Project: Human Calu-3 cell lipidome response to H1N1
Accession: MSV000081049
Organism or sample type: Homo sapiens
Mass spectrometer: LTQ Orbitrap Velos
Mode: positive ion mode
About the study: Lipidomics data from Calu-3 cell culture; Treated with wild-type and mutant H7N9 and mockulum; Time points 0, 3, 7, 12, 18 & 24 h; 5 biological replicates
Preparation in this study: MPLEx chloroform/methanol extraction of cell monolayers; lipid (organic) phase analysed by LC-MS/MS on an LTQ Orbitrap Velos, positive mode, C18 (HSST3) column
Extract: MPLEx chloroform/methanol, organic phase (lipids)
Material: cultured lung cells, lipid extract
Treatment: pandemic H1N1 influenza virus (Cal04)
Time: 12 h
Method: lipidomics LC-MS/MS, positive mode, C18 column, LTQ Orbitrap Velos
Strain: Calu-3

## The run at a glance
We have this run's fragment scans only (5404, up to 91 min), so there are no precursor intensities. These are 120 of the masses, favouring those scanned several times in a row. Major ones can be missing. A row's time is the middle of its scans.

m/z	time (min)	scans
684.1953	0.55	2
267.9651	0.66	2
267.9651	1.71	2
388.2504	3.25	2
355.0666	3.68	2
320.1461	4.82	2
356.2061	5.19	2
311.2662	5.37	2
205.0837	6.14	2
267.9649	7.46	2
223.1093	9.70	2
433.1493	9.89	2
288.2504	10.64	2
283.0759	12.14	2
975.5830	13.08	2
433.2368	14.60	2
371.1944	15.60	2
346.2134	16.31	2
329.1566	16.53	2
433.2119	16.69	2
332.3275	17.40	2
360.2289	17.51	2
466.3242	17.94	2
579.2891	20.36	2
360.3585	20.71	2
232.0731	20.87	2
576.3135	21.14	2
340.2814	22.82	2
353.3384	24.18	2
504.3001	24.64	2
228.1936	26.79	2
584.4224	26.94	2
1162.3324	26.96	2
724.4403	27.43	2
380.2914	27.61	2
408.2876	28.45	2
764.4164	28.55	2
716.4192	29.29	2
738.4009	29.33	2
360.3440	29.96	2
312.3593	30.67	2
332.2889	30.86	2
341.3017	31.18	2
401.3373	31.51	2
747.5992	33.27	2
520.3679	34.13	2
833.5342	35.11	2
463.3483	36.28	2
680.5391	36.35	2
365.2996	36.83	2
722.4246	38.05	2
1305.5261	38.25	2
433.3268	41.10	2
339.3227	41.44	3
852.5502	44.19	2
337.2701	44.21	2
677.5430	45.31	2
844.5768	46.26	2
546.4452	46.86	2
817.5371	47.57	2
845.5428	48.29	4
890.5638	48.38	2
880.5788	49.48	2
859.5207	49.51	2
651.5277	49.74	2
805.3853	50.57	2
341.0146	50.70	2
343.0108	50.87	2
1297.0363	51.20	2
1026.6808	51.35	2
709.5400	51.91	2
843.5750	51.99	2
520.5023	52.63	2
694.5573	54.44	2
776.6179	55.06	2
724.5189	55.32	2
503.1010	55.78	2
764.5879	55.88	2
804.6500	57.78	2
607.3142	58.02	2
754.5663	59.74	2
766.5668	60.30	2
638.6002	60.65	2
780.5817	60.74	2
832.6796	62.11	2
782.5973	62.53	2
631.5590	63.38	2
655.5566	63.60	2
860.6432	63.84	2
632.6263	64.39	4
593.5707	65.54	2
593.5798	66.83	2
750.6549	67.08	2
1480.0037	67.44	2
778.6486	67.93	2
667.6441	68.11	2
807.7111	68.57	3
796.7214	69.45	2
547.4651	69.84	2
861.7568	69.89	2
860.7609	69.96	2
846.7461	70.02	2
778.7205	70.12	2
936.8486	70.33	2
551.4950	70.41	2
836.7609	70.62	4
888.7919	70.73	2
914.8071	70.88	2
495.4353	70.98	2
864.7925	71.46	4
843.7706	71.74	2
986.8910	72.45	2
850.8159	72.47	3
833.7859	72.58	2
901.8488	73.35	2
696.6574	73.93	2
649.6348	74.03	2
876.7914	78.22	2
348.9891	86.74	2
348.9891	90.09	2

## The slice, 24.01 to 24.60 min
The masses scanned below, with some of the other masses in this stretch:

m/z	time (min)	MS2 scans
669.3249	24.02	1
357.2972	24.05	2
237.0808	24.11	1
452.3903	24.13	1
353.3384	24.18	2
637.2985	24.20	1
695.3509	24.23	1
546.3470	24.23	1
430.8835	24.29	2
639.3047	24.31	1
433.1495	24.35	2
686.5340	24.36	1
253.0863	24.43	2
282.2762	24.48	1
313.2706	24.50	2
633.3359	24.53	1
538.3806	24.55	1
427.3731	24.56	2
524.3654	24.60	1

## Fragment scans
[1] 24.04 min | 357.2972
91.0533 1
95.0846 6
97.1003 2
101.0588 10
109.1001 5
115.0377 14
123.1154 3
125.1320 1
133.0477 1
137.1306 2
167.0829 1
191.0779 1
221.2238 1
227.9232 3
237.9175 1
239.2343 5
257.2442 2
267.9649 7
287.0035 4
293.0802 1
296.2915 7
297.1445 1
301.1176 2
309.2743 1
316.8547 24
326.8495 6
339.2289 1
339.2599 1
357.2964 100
Tentative composition C21H41O4+. This scan alone may not settle the call.

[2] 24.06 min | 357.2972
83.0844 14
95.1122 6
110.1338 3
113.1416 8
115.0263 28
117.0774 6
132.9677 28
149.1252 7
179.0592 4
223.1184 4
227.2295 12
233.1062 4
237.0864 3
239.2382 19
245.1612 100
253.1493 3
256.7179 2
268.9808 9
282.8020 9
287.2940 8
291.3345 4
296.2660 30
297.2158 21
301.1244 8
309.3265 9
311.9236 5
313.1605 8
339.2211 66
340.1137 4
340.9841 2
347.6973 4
Tentative composition C21H41O4+. This scan alone may not settle the call. Much of the strong signal is not assigned to this ion.

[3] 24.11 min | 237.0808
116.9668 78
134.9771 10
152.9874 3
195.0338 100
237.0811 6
Likely inorganic or metal-containing ion. Confidence 0.93.

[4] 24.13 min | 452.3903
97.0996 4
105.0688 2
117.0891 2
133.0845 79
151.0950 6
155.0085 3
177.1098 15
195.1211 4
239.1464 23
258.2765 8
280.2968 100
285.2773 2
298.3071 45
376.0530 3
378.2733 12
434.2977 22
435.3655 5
Tentative composition C24H54NO6+.

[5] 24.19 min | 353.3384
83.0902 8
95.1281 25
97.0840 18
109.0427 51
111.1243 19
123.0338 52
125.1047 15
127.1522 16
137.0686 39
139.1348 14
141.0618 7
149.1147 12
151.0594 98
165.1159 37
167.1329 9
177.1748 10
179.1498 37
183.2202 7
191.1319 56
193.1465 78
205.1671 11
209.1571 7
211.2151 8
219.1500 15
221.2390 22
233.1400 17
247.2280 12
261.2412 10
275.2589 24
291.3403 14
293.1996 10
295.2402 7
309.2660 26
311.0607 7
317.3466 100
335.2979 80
The ion is C23H45O2+. This scan alone may not settle the call. Much of the strong signal is not assigned to this ion.

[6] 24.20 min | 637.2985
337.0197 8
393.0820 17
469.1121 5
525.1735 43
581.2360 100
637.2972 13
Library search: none. Ranked ion formulas (unconfirmed): C33H51O8P2+ 0.15. Precursor loses C4H8 to 581.2360.

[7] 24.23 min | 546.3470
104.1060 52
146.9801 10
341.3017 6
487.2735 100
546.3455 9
Probably LPC 18:0, C26H54NO7P, as [M+Na]+. Confidence 0.83.
Peaks: m/z 104.1060 C5H14NO+; m/z 146.9801 C2H5NaO4P+; m/z 341.3017 C21H41O3+; m/z 487.2735 C23H45NaO7P+ loss of C3H9N; m/z 546.3455 precursor

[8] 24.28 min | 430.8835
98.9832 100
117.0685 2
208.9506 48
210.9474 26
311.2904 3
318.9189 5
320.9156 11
Likely inorganic or metal-containing ion. Confidence 0.80.

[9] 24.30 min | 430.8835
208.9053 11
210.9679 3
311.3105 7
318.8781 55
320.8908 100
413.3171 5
Likely inorganic or metal-containing ion. This scan alone may not settle the call. Confidence 0.78.

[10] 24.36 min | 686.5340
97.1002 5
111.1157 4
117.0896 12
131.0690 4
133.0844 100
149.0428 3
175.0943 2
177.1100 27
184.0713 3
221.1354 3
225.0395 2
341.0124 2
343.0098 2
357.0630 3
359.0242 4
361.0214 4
[M+NH4]+ of C35H72O11; a weak lead is CCCCCCCCCCCCCCCOCCOCCOCCOCCOCCOCCOCCOCCOCCOCCO or something close to it. Confidence 0.52.
Peaks: m/z 97.1002 C7H13+; m/z 111.1157 C8H15+; m/z 117.0896 C6H13O2+; m/z 133.0844 C6H13O3+; m/z 177.1100 C8H17O4+
Ranked candidates for C35H72O11 [M+NH4]+: CCCCCCCCCCCCCCCOCCOCCOCCOCCOCCOCCOCCOCCOCCOCCO (32%); something else (68%)

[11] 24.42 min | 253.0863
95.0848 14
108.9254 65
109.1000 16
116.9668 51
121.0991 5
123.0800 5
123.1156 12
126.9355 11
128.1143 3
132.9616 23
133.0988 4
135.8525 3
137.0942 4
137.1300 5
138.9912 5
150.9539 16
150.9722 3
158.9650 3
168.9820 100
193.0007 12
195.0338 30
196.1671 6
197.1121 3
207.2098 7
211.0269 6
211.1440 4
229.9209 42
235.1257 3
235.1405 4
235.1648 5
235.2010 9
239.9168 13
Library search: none. No formula scored well. By mass alone: 123.1156 C9H15+, 109.1000 C8H13+, 95.0848 C7H11+.

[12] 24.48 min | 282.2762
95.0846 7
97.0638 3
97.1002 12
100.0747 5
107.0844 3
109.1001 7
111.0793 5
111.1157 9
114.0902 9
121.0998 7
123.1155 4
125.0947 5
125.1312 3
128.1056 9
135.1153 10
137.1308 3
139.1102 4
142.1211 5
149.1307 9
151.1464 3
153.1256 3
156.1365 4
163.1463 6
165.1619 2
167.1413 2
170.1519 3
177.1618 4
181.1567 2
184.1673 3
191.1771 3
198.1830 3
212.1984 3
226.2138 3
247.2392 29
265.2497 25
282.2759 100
Ion C18H36NO+, likely [M+H]+ of C18H35NO; structure open. Confidence 0.96.
Peaks: m/z 95.0846 C7H11+ loss of C11H25NO; m/z 97.0638 C6H9O+ loss of C12H27N; m/z 97.1002 C7H13+ loss of C11H23NO; m/z 100.0747 C5H10NO+ loss of C13H26; m/z 107.0844 C8H11+; m/z 109.1001 C8H13+ loss of C10H23NO; m/z 111.0793 C7H11O+ loss of C11H25N; m/z 111.1157 C8H15+ loss of C10H21NO; m/z 114.0902 C6H12NO+ loss of C12H24; m/z 121.0998 C9H13+; m/z 123.1155 C9H15+ loss of C9H21NO; m/z 125.0947 C8H13O+ loss of C10H23N; m/z 125.1312 C9H17+ loss of C9H19NO; m/z 128.1056 C7H14NO+ loss of C11H22; m/z 135.1153 C10H15+; m/z 137.1308 C10H17+ loss of C8H19NO; m/z 139.1102 C9H15O+ loss of C9H21N; m/z 142.1211 C8H16NO+ loss of C10H20; m/z 149.1307 C11H17+; m/z 151.1464 C11H19+ loss of C7H17NO; m/z 153.1256 C10H17O+ loss of C8H19N; m/z 156.1365 C9H18NO+ loss of C9H18; m/z 165.1619 C12H21+ loss of C6H15NO; m/z 167.1413 C11H19O+ loss of C7H17N; m/z 170.1519 C10H20NO+ loss of C8H16; m/z 181.1567 C12H21O+ loss of C6H15N; m/z 184.1673 C11H22NO+ loss of C7H14; m/z 198.1830 C12H24NO+ loss of C6H12; m/z 212.1984 C13H26NO+ loss of C5H10; m/z 226.2138 C14H28NO+ loss of C4H8; m/z 247.2392 C18H31+ loss of H2O + NH3; m/z 265.2497 C18H33O+ loss of NH3; m/z 282.2759 precursor

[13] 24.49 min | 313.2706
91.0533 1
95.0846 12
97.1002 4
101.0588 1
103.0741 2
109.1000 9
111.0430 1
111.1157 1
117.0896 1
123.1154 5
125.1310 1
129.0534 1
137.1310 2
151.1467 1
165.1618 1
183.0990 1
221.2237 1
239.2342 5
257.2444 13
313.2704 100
The ion is C19H37O3+. Confidence 1.00.
Peaks: m/z 91.0533 C7H7+; m/z 95.0846 C7H11+; m/z 97.1002 C7H13+; m/z 101.0588 C5H9O2+; m/z 103.0741 C5H11O2+; m/z 109.1000 C8H13+; m/z 111.0430 C6H7O2+; m/z 111.1157 C8H15+; m/z 117.0896 C6H13O2+ loss of C13H24O; m/z 123.1154 C9H15+ loss of C10H22O3; m/z 125.1310 C9H17+ loss of C10H20O3; m/z 129.0534 C6H9O3+ loss of C13H28; m/z 137.1310 C10H17+ loss of C9H20O3; m/z 151.1467 C11H19+ loss of C8H18O3; m/z 165.1618 C12H21+ loss of C7H16O3; m/z 221.2237 C16H29+ loss of C3H8O3; m/z 239.2342 C16H31O+ loss of C3H6O2; m/z 257.2444 C16H33O2+ loss of C3H4O; m/z 313.2704 precursor

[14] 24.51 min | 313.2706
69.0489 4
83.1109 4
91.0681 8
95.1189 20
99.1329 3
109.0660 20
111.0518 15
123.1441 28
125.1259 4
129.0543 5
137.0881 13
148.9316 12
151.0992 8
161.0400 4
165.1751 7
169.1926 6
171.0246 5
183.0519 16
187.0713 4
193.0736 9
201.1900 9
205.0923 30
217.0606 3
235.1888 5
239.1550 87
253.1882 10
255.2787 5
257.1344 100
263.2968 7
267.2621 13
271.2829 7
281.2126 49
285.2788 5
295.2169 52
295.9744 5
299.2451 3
The ion is C19H37O3+. This scan alone may not settle the call. Much of the strong signal is not assigned to this ion.

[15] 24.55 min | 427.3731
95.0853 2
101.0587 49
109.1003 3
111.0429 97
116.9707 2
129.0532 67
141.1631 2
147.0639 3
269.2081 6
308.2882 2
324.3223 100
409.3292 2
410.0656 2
The ion is C26H51O4+. Confidence 1.00. Class: Fatty Acyls.
Peaks: m/z 101.0587 C5H9O2+; m/z 111.0429 C6H7O2+; m/z 129.0532 C6H9O3+; m/z 269.2081 C16H29O3+ loss of C10H22O

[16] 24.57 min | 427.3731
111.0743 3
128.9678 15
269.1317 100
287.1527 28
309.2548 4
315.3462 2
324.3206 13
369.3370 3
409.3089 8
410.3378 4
The ion is C26H51O4+. This scan alone may not settle the call. Much of the strong signal is not assigned to this ion.

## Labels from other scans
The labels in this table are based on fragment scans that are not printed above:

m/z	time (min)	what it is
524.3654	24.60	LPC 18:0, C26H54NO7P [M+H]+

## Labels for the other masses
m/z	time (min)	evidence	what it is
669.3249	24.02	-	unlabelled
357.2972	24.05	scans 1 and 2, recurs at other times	tentatively C21H41O4+ (perhaps background, or a peak's tail)
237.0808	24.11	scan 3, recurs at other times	probably an inorganic or metal-containing ion (perhaps background, or a peak's tail)
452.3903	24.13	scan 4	tentatively C24H54NO6+
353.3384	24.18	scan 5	probably C23H45O2+ (the spectrum may be mixed)
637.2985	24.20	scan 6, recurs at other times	unlabelled (perhaps background, or a peak's tail)
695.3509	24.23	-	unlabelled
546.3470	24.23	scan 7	likely LPC 18:0, C26H54NO7P [M+Na]+
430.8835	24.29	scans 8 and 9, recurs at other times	probably an inorganic or metal-containing ion (perhaps background, or a peak's tail)
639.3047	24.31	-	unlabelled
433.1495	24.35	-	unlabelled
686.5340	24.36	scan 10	tentatively CCCCCCCCCCCCCCCOCCOCCOCCOCCOCCOCCOCCOCCOCCOCCO or an isomer, C35H72O11 [M+NH4]+, usually a lab contaminant
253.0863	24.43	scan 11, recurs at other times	unlabelled (perhaps background, or a peak's tail)
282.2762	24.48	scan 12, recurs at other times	probably C18H35NO [M+H]+ (perhaps background, or a peak's tail)
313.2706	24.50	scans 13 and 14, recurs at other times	C19H37O3+ (perhaps background, or a peak's tail)
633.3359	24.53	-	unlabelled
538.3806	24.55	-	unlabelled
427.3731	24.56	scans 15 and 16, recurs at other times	C26H51O4+ (perhaps background, or a peak's tail)